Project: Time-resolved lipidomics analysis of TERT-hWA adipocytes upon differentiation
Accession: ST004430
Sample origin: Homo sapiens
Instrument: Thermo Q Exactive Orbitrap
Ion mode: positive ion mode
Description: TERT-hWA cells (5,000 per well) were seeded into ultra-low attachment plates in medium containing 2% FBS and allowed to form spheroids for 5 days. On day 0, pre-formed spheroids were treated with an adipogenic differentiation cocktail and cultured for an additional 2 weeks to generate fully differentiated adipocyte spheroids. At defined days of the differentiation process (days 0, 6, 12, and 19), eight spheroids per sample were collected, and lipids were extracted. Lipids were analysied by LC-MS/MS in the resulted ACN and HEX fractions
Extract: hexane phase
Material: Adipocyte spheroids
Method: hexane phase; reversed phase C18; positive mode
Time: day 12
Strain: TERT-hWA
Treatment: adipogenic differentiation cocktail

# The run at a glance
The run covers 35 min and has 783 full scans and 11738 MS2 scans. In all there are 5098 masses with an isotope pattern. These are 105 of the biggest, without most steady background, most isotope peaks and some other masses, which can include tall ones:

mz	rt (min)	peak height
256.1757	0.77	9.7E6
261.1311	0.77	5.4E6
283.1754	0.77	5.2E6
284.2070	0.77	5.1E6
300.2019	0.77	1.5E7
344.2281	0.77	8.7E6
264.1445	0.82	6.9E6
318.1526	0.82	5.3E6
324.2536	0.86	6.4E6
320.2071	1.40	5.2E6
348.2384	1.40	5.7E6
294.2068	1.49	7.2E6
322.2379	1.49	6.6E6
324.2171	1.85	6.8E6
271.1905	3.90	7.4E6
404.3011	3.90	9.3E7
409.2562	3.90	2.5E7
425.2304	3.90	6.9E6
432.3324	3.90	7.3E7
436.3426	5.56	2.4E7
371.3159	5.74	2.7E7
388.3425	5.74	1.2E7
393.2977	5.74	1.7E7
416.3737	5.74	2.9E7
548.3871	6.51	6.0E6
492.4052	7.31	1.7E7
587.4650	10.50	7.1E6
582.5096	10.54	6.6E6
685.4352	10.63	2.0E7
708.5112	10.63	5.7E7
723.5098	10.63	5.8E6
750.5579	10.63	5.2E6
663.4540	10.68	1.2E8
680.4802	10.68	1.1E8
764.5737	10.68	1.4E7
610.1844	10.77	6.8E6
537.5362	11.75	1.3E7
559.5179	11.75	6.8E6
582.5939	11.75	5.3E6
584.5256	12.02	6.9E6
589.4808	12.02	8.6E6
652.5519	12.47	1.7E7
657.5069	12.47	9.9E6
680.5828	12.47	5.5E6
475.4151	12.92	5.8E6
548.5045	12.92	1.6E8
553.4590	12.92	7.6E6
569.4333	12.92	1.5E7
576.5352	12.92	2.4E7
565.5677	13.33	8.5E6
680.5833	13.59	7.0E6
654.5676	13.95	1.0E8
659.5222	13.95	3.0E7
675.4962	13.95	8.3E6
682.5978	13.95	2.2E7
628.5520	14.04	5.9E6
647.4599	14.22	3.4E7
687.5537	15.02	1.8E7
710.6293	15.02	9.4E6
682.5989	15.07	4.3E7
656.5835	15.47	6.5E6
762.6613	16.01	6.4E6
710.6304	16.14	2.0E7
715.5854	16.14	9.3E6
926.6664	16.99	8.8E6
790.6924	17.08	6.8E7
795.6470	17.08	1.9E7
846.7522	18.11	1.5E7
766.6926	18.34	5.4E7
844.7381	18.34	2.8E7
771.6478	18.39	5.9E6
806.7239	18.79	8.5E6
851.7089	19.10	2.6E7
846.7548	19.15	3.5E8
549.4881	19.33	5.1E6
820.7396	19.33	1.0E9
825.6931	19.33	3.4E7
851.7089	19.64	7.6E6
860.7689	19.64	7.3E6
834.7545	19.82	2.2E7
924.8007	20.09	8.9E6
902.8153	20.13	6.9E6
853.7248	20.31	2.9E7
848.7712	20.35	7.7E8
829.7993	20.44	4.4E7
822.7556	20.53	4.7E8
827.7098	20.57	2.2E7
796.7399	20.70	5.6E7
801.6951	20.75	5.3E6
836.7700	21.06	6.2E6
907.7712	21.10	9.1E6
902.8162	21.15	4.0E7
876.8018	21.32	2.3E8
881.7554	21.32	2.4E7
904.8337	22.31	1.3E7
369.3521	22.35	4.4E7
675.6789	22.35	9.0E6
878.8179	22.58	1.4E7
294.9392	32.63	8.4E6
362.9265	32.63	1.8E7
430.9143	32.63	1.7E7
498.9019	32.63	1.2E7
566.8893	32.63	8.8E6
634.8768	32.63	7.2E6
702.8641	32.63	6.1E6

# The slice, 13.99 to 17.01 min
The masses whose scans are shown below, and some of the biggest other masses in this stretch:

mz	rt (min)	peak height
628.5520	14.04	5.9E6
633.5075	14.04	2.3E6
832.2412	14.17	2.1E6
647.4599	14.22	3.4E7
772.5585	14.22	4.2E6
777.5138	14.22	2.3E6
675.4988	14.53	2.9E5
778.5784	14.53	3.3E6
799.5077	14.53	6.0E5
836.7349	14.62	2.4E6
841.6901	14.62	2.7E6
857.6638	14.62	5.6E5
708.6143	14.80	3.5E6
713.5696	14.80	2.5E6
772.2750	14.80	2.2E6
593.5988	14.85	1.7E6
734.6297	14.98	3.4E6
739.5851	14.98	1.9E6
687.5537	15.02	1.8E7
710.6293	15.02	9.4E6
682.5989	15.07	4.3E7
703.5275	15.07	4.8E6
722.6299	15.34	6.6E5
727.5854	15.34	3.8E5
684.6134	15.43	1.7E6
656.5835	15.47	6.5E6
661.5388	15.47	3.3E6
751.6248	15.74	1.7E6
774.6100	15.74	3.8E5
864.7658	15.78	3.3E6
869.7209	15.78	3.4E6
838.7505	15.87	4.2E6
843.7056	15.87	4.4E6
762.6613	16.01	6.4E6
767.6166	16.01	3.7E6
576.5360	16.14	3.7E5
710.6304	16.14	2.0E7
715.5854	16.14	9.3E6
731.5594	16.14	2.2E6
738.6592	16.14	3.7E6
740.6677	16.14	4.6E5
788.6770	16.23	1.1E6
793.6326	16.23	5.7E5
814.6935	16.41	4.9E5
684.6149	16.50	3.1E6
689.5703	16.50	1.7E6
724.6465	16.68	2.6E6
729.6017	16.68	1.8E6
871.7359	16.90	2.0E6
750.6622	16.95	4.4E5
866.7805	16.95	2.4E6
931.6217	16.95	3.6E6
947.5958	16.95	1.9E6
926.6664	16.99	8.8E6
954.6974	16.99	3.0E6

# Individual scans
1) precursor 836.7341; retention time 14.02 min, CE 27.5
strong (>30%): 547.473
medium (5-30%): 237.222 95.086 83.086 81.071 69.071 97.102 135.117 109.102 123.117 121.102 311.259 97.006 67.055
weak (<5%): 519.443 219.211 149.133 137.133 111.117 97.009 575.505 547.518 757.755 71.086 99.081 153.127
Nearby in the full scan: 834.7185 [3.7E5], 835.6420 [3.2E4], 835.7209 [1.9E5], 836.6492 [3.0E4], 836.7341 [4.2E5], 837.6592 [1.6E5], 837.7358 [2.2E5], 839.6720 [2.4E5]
Ion C51H98NO7+, likely [M+NH4]+ of C51H94O7; structure open.
Annotated peaks: 67.055: C5H7+; 69.071: C5H9+; 81.071: C6H9+; 83.086: C6H11+; 95.086: C7H11+; 97.102: C7H13+; 109.102: C8H13+; 121.102: C9H13+; 123.117: C9H15+; 135.117: C10H15+; 149.133: C11H17+; 219.211: C16H27+; 237.222: C16H29O+; 311.259: C19H35O3+; 519.443: C33H59O4+; 547.473: C35H63O4+

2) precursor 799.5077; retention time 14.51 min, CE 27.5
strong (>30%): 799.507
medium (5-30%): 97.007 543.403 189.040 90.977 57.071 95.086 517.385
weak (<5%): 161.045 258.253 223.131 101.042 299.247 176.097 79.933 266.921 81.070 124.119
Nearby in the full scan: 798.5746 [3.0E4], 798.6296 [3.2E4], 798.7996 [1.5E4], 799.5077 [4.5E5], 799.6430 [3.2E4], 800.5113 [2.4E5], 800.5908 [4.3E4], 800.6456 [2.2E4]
Fragments with one fitting formula: 161.045 C6H9O5+, 95.086 C7H11+, 81.070 C6H9+, 57.071 C4H9+. No confident formula. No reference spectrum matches.

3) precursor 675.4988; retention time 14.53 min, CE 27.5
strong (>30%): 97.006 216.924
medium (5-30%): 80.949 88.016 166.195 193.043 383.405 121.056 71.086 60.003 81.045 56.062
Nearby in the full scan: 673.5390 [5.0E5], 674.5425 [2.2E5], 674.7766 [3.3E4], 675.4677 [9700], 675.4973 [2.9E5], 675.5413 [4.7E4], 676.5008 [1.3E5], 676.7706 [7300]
Ion formula probably C39H72KO6+.
Annotated peaks: 71.086: C5H11+; 97.006: C3H6KO+; 193.043: C12H10K+

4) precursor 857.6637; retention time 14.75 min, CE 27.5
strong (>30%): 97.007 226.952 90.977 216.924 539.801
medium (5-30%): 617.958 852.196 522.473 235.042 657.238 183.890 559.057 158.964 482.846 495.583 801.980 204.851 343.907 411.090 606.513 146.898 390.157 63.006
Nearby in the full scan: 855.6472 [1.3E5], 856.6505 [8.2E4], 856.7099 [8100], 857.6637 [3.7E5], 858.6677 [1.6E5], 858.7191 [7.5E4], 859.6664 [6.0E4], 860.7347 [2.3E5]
This mass peaks at the same time as that of scan 1, and together they fit one molecule, C51H94O7, as [M+NH4]+ there and [M+K]+ here. That would make the ion C51H94KO7+.

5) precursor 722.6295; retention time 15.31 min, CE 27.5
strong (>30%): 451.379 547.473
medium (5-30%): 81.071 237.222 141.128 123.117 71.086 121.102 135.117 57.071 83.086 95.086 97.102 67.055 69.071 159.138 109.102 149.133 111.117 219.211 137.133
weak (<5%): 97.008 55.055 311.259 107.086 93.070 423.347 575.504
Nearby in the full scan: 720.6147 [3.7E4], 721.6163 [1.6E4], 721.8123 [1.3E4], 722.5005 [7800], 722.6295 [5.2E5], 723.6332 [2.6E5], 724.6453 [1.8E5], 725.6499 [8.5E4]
[M+NH4]+ of TG 41:2, C44H80O6 (rule-based lipid annotation).
Annotated peaks: 57.071: C4H9+; 67.055: C5H7+; 69.071: C5H9+; 71.086: C5H11+; 81.071: C6H9+; 83.086: C6H11+; 95.086: C7H11+; 97.102: C7H13+; 109.102: C8H13+; 111.117: C8H15+; 121.102: C9H13+; 123.117: C9H15+; 135.117: C10H15+; 137.133: C10H17+; 141.128: C9H17O+; 149.133: C11H17+; 159.138: C9H19O2+; 219.211: C16H27+; 237.222: C16H29O+; 451.379: C28H51O4+; 547.473: C35H63O4+

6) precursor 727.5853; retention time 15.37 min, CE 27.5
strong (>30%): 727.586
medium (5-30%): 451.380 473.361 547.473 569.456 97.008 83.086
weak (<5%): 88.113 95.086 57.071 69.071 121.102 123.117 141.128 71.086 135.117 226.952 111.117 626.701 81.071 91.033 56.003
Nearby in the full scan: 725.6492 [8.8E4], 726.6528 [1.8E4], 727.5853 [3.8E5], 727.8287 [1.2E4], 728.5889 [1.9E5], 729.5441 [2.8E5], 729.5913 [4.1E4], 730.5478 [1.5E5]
Elutes with scan 5, and the two masses fit one molecule, C44H80O6, as [M+NH4]+ there and [M+Na]+ here. So this ion is probably C44H80NaO6+.
Annotated peaks: 57.071: C4H9+; 69.071: C5H9+; 71.086: C5H11+; 81.071: C6H9+; 83.086: C6H11+; 95.086: C7H11+; 111.117: C8H15+; 121.102: C9H13+; 123.117: C9H15+; 135.117: C10H15+; 141.128: C9H17O+; 451.380: C28H51O4+; 473.361: C28H50NaO4+; 569.456: C35H62NaO4+; 727.586: C44H80NaO6+ precursor

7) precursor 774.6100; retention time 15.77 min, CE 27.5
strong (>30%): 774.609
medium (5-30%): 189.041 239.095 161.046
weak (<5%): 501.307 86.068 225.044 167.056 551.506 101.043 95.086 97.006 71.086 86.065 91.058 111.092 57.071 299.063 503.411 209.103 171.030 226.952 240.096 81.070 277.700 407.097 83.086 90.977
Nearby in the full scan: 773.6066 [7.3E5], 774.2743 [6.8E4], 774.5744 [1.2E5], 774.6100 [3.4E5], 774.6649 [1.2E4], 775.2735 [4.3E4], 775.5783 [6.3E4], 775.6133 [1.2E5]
Fragments with one fitting formula: 171.030 C7H7O5+, 111.092 C6H11N2+, 95.086 C7H11+, 83.086 C6H11+, 81.070 C6H9+, 71.086 C5H11+, 57.071 C4H9+. No confident formula. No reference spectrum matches.

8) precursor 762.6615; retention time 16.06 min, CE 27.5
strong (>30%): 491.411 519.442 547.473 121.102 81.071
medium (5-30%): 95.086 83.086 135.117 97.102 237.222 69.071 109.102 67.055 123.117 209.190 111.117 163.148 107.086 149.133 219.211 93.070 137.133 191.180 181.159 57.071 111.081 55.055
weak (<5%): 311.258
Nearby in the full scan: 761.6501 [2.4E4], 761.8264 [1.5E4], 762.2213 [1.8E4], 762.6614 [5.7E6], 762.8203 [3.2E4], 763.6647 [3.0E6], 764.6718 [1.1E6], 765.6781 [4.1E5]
Lipid: TG 44:3 (C47H84O6, [M+NH4]+). Sum composition; the individual chains are not resolved.
Annotated peaks: 55.055: C4H7+; 57.071: C4H9+; 67.055: C5H7+; 69.071: C5H9+; 81.071: C6H9+; 83.086: C6H11+; 93.070: C7H9+; 95.086: C7H11+; 97.102: C7H13+; 107.086: C8H11+; 109.102: C8H13+; 111.081: C7H11O+; 111.117: C8H15+; 121.102: C9H13+; 123.117: C9H15+; 135.117: C10H15+; 137.133: C10H17+; 149.133: C11H17+; 163.148: C12H19+; 181.159: C12H21O+; 191.180: C14H23+; 209.190: C14H25O+; 219.211: C16H27+; 237.222: C16H29O+; 311.258: C19H35O3+; 491.411: C31H55O4+; 519.442: C33H59O4+; 547.473: C35H63O4+

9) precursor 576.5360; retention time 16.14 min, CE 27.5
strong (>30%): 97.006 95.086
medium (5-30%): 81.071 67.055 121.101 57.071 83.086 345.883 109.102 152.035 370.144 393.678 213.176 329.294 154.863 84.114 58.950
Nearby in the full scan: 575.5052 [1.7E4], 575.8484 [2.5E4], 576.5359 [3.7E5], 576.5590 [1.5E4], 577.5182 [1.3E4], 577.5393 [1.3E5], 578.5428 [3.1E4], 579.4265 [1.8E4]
Fragments with one fitting formula: 121.101 C9H13+, 109.102 C8H13+, 95.086 C7H11+, 83.086 C6H11+, 81.071 C6H9+, 67.055 C5H7+, 57.071 C4H9+. No confident formula. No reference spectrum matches.

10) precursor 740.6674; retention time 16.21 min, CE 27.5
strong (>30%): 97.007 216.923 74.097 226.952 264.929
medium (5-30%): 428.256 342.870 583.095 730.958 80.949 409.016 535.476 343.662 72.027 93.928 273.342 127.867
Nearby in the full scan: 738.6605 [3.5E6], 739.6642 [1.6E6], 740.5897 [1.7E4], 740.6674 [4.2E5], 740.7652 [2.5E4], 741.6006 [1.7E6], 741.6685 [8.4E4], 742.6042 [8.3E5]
Ion formula probably C45H88NO6+. The selected precursor is its M+2 isotope peak.

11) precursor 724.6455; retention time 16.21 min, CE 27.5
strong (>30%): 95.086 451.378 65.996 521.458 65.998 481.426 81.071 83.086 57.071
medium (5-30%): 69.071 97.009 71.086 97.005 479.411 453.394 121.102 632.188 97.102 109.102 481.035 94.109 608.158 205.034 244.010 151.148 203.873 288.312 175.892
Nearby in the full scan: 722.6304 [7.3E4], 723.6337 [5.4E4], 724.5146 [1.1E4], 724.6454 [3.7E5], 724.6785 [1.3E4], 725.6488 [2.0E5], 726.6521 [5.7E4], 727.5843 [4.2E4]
Ion formula probably C44H86NO6+.
Annotated peaks: 57.071: C4H9+; 69.071: C5H9+; 71.086: C5H11+; 81.071: C6H9+; 83.086: C6H11+; 95.086: C7H11+; 97.102: C7H13+; 109.102: C8H13+; 121.102: C9H13+; 151.148: C11H19+; 451.378: C28H51O4+; 479.411: C30H55O4+; 481.426: C30H57O4+; 521.458: C33H61O4+

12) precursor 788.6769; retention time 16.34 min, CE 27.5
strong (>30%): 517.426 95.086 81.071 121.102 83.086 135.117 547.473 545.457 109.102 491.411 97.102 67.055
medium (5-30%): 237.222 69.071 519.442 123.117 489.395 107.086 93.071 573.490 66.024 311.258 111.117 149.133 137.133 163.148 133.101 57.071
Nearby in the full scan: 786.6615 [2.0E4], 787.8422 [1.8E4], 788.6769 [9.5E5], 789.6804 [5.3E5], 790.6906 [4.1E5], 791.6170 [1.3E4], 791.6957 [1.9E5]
triacylglycerol; TG 46:4; C49H86O6; [M+NH4]+. Only the total of carbons and double bonds is known.
Annotated peaks: 57.071: C4H9+; 67.055: C5H7+; 69.071: C5H9+; 81.071: C6H9+; 83.086: C6H11+; 93.071: C7H9+; 95.086: C7H11+; 97.102: C7H13+; 107.086: C8H11+; 109.102: C8H13+; 111.117: C8H15+; 121.102: C9H13+; 123.117: C9H15+; 133.101: C10H13+; 135.117: C10H15+; 137.133: C10H17+; 149.133: C11H17+; 163.148: C12H19+; 237.222: C16H29O+; 311.258: C19H35O3+; 489.395: C31H53O4+; 491.411: C31H55O4+; 517.426: C33H57O4+; 519.442: C33H59O4+; 545.457: C35H61O4+; 547.473: C35H63O4+; 573.490: C37H65O4+

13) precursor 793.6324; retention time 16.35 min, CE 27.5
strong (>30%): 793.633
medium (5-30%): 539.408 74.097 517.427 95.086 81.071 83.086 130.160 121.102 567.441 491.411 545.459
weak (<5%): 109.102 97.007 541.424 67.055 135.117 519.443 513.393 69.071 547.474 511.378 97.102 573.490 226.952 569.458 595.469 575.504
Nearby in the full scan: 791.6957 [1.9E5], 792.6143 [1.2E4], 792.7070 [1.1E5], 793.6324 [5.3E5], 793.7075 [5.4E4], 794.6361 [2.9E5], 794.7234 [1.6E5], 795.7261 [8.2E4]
Elutes with scan 12, and together they fit one molecule, C49H86O6, as [M+NH4]+ there and [M+Na]+ here. So this ion is probably C49H86NaO6+.
Annotated peaks: 67.055: C5H7+; 69.071: C5H9+; 81.071: C6H9+; 83.086: C6H11+; 95.086: C7H11+; 97.102: C7H13+; 109.102: C8H13+; 121.102: C9H13+; 135.117: C10H15+; 511.378: C31H52NaO4+; 513.393: C31H54NaO4+; 539.408: C33H56NaO4+; 541.424: C33H58NaO4+; 545.459: C35H61O4+; 567.441: C35H60NaO4+; 793.633: C49H86NaO6+ precursor

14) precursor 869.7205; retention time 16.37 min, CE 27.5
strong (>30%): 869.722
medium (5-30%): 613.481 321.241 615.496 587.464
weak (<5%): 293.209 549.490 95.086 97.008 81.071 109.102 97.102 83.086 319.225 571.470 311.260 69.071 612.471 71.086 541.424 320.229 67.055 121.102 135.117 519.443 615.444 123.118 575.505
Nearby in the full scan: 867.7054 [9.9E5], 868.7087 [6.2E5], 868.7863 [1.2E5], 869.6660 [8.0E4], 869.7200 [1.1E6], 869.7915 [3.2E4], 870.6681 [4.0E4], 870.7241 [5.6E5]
Ion formula probably C53H98NaO7+.
Annotated peaks: 67.055: C5H7+; 69.071: C5H9+; 71.086: C5H11+; 81.071: C6H9+; 83.086: C6H11+; 95.086: C7H11+; 97.102: C7H13+; 109.102: C8H13+; 121.102: C9H13+; 123.118: C9H15+; 135.117: C10H15+; 293.209: C16H30NaO3+; 311.260: C19H35O3+; 319.225: C18H32NaO3+; 321.241: C18H34NaO3+; 519.443: C33H59O4+; 541.424: C33H58NaO4+; 613.481: C37H66NaO5+; 869.722: C53H98NaO7+ precursor

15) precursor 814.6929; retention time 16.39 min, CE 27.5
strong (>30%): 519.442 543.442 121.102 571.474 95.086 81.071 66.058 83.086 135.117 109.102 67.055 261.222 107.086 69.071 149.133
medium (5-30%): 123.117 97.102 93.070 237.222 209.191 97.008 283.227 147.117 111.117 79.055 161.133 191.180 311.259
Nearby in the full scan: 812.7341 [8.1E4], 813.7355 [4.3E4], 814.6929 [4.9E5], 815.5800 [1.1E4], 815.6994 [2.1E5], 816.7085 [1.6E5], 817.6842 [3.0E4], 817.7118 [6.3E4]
Lipid: TG 48:5 (C51H88O6, [M+NH4]+). Sum composition; the individual chains are not resolved.
Annotated peaks: 67.055: C5H7+; 69.071: C5H9+; 79.055: C6H7+; 81.071: C6H9+; 83.086: C6H11+; 93.070: C7H9+; 95.086: C7H11+; 97.102: C7H13+; 107.086: C8H11+; 109.102: C8H13+; 111.117: C8H15+; 121.102: C9H13+; 123.117: C9H15+; 135.117: C10H15+; 147.117: C11H15+; 149.133: C11H17+; 161.133: C12H17+; 191.180: C14H23+; 209.191: C14H25O+; 237.222: C16H29O+; 261.222: C18H29O+; 283.227: C17H31O3+; 311.259: C19H35O3+; 519.442: C33H59O4+; 543.442: C35H59O4+; 571.474: C37H63O4+

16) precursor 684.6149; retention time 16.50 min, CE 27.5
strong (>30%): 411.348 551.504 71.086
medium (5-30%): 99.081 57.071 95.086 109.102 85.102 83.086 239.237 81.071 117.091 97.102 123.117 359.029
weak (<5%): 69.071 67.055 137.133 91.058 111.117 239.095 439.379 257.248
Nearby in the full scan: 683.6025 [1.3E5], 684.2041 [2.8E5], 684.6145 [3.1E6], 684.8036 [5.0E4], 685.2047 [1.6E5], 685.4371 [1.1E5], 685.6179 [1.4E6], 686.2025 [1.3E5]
Level 3: TG 38:0 | C41H78O6 | [M+NH4]+. Sum composition; the individual chains are not resolved.
Annotated peaks: 57.071: C4H9+; 69.071: C5H9+; 71.086: C5H11+; 81.071: C6H9+; 83.086: C6H11+; 85.102: C6H13+; 95.086: C7H11+; 97.102: C7H13+; 99.081: C6H11O+; 109.102: C8H13+; 117.091: C6H13O2+; 123.117: C9H15+; 239.237: C16H31O+; 411.348: C25H47O4+; 551.504: C35H67O4+

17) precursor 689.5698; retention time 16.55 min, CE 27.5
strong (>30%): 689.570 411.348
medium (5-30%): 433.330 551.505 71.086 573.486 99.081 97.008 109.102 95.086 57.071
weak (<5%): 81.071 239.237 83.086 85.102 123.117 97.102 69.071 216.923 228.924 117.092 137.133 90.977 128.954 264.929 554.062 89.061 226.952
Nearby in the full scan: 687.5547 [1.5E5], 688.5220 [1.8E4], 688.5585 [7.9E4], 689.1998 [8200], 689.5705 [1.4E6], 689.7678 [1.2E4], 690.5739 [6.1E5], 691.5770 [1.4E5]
Comes out with scan 16, and the two masses fit one molecule, C41H78O6, as [M+NH4]+ there and [M+Na]+ here. That would make the ion C41H78NaO6+.
Annotated peaks: 57.071: C4H9+; 69.071: C5H9+; 71.086: C5H11+; 81.071: C6H9+; 83.086: C6H11+; 85.102: C6H13+; 95.086: C7H11+; 97.102: C7H13+; 99.081: C6H11O+; 109.102: C8H13+; 117.092: C6H13O2+; 123.117: C9H15+; 239.237: C16H31O+; 433.330: C25H46NaO4+; 573.486: C35H66NaO4+; 689.570: C41H78NaO6+ precursor

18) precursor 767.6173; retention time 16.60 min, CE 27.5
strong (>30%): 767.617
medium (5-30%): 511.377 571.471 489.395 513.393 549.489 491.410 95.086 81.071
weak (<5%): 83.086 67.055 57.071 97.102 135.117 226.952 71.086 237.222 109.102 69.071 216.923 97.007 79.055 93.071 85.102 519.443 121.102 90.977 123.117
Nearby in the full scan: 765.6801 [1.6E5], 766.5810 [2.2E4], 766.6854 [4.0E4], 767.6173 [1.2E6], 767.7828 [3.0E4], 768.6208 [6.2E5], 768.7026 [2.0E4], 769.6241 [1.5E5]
This mass peaks at the same time as that of scan 8, and the two masses fit one molecule, C47H84O6, as [M+NH4]+ there and [M+Na]+ here. The ion is then C47H84NaO6+.
Annotated peaks: 57.071: C4H9+; 67.055: C5H7+; 69.071: C5H9+; 71.086: C5H11+; 79.055: C6H7+; 81.071: C6H9+; 83.086: C6H11+; 85.102: C6H13+; 93.071: C7H9+; 95.086: C7H11+; 97.102: C7H13+; 109.102: C8H13+; 121.102: C9H13+; 123.117: C9H15+; 135.117: C10H15+; 237.222: C16H29O+; 511.377: C31H52NaO4+; 513.393: C31H54NaO4+; 571.471: C35H64NaO4+; 767.617: C47H84NaO6+ precursor

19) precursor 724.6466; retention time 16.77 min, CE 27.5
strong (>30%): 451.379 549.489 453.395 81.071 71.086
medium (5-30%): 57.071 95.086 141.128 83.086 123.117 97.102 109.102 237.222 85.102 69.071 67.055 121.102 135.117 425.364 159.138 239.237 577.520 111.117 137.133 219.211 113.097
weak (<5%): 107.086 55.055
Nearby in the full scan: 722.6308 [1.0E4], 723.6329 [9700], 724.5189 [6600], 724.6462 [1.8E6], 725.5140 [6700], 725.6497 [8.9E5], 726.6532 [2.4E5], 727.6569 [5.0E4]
Lipid: TG 41:1 (C44H82O6, [M+NH4]+).
Annotated peaks: 57.071: C4H9+; 67.055: C5H7+; 69.071: C5H9+; 71.086: C5H11+; 81.071: C6H9+; 83.086: C6H11+; 85.102: C6H13+; 95.086: C7H11+; 97.102: C7H13+; 107.086: C8H11+; 109.102: C8H13+; 111.117: C8H15+; 113.097: C7H13O+; 121.102: C9H13+; 123.117: C9H15+; 135.117: C10H15+; 137.133: C10H17+; 141.128: C9H17O+; 159.138: C9H19O2+; 219.211: C16H27+; 237.222: C16H29O+; 239.237: C16H31O+; 425.364: C26H49O4+; 451.379: C28H51O4+; 453.395: C28H53O4+; 549.489: C35H65O4+; 577.520: C37H69O4+

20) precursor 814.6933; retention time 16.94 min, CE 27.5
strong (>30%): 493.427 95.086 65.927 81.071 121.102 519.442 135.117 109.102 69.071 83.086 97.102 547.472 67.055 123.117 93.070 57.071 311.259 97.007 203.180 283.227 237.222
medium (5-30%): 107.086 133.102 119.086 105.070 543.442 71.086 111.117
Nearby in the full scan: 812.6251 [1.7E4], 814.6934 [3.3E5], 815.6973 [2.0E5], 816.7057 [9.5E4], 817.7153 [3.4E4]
Lipid: TG 48:5 (C51H88O6, [M+NH4]+).
Annotated peaks: 57.071: C4H9+; 67.055: C5H7+; 69.071: C5H9+; 71.086: C5H11+; 81.071: C6H9+; 83.086: C6H11+; 93.070: C7H9+; 95.086: C7H11+; 97.102: C7H13+; 105.070: C8H9+; 107.086: C8H11+; 109.102: C8H13+; 111.117: C8H15+; 119.086: C9H11+; 121.102: C9H13+; 123.117: C9H15+; 133.102: C10H13+; 135.117: C10H15+; 203.180: C15H23+; 237.222: C16H29O+; 283.227: C17H31O3+; 311.259: C19H35O3+; 493.427: C31H57O4+; 519.442: C33H59O4+; 543.442: C35H59O4+; 547.472: C35H63O4+

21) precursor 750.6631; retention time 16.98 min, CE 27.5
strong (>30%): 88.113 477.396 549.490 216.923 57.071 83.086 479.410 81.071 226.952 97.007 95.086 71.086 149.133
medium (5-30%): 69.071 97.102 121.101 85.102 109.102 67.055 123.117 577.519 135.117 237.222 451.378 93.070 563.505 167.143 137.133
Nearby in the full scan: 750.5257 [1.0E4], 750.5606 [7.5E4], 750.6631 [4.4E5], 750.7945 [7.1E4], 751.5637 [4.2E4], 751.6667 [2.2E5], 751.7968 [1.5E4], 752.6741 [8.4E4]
Composition C46H88NO6+; not identified further.
Annotated peaks: 57.071: C4H9+; 67.055: C5H7+; 69.071: C5H9+; 71.086: C5H11+; 81.071: C6H9+; 83.086: C6H11+; 85.102: C6H13+; 93.070: C7H9+; 95.086: C7H11+; 97.102: C7H13+; 109.102: C8H13+; 121.101: C9H13+; 123.117: C9H15+; 135.117: C10H15+; 137.133: C10H17+; 149.133: C11H17+; 167.143: C11H19O+; 237.222: C16H29O+; 477.396: C30H53O4+; 479.410: C30H55O4+; 549.490: C35H65O4+; 563.505: C36H67O4+; 577.519: C37H69O4+

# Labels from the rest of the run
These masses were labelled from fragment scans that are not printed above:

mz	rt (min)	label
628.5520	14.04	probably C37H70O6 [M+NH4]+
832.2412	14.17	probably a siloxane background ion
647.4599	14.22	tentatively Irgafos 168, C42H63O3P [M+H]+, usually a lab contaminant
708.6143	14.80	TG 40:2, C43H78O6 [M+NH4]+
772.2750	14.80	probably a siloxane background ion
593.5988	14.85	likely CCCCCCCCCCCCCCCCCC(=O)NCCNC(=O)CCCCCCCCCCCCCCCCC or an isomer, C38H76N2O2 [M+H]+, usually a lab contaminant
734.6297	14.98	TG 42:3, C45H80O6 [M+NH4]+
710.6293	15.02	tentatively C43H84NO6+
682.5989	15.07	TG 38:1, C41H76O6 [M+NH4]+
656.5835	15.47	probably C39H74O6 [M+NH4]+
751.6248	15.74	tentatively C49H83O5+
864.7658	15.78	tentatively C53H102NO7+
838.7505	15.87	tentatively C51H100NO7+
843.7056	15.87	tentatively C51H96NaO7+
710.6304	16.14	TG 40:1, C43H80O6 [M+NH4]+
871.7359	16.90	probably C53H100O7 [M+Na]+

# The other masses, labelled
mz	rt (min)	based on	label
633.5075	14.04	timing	probably [M+Na]+ of the molecule that gives 628.5520 (C37H70O6)
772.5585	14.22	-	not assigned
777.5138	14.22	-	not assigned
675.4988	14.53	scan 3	tentatively C39H72KO6+
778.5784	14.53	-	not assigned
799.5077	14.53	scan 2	not assigned
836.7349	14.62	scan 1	probably C51H94O7 [M+NH4]+
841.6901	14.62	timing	probably [M+Na]+ of the molecule that gives 836.7349 (C51H94O7)
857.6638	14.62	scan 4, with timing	probably [M+K]+ of the molecule that gives 836.7349 (C51H94O7)
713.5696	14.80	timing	probably [M+Na]+ of the molecule that gives 708.6143 (TG 40:2)
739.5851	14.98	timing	probably [M+Na]+ of the molecule that gives 734.6297 (TG 42:3)
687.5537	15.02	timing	probably [M+Na]+ of the molecule that gives 682.5989 (TG 38:1)
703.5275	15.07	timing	probably [M+K]+ of the molecule that gives 682.5989 (TG 38:1)
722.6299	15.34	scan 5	TG 41:2, C44H80O6 [M+NH4]+
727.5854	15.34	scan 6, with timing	probably [M+Na]+ of the molecule that gives 722.6299 (TG 41:2)
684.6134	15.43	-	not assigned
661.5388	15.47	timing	probably [M+Na]+ of the molecule that gives 656.5835 (C39H74O6)
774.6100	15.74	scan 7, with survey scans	probably an isotope peak of 773.6065
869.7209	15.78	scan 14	tentatively C53H98NaO7+
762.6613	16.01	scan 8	TG 44:3, C47H84O6 [M+NH4]+
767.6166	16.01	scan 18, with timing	probably [M+Na]+ of the molecule that gives 762.6613 (TG 44:3)
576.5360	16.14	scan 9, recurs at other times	not assigned (perhaps background, or a peak's tail)
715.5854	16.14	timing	probably [M+Na]+ of the molecule that gives 710.6304 (TG 40:1)
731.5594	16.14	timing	probably [M+K]+ of the molecule that gives 710.6304 (TG 40:1)
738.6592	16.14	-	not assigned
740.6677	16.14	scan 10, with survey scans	probably an isotope peak of 738.6592
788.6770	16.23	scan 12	TG 46:4, C49H86O6 [M+NH4]+
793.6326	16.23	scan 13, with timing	probably [M+Na]+ of the molecule that gives 788.6770 (TG 46:4)
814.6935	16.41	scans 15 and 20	TG 48:5, C51H88O6 [M+NH4]+
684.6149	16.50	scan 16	TG 38:0, C41H78O6 [M+NH4]+
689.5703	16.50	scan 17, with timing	probably [M+Na]+ of the molecule that gives 684.6149 (TG 38:0)
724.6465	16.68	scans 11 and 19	TG 41:1, C44H82O6 [M+NH4]+
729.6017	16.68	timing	probably [M+Na]+ of the molecule that gives 724.6465 (TG 41:1)
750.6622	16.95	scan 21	C46H88NO6+
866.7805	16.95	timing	probably [M+NH4]+ of the molecule that gives 871.7359 (C53H100O7)
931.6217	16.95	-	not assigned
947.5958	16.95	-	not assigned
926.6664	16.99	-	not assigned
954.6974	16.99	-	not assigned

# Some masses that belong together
- At 14.04 min, 2 masses probably come from one molecule, C37H70O6: 628.5520 [M+NH4]+ and 633.5075 [M+Na]+.
- At 14.62 min, 3 masses probably come from one molecule, C51H94O7: 836.7349 [M+NH4]+, 841.6901 [M+Na]+ and 857.6638 [M+K]+.
- At 14.80 min, 2 masses probably come from one molecule, TG 40:2 (C43H78O6): 708.6143 [M+NH4]+ and 713.5696 [M+Na]+.
- At 14.98 min, 2 masses probably come from one molecule, TG 42:3 (C45H80O6): 734.6297 [M+NH4]+ and 739.5851 [M+Na]+.
- At 15.07 min, 3 masses probably come from one molecule, TG 38:1 (C41H76O6): 682.5989 [M+NH4]+, 687.5537 [M+Na]+ and 703.5275 [M+K]+.
- At 15.34 min, 2 masses probably come from one molecule, TG 41:2 (C44H80O6): 722.6299 [M+NH4]+ and 727.5854 [M+Na]+.
- At 15.47 min, 2 masses probably come from one molecule, C39H74O6: 656.5835 [M+NH4]+ and 661.5388 [M+Na]+.
- At 16.01 min, 2 masses probably come from one molecule, TG 44:3 (C47H84O6): 762.6613 [M+NH4]+ and 767.6166 [M+Na]+.
- At 16.14 min, 3 masses probably come from one molecule, TG 40:1 (C43H80O6): 710.6304 [M+NH4]+, 715.5854 [M+Na]+ and 731.5594 [M+K]+.
- At 16.23 min, 2 masses probably come from one molecule, TG 46:4 (C49H86O6): 788.6770 [M+NH4]+ and 793.6326 [M+Na]+.
- At 16.50 min, 2 masses probably come from one molecule, TG 38:0 (C41H78O6): 684.6149 [M+NH4]+ and 689.5703 [M+Na]+.
- At 16.68 min, 2 masses probably come from one molecule, TG 41:1 (C44H82O6): 724.6465 [M+NH4]+ and 729.6017 [M+Na]+.
- At 16.90 min, 2 masses probably come from one molecule, C53H100O7: 871.7359 [M+Na]+ and 866.7805 [M+NH4]+.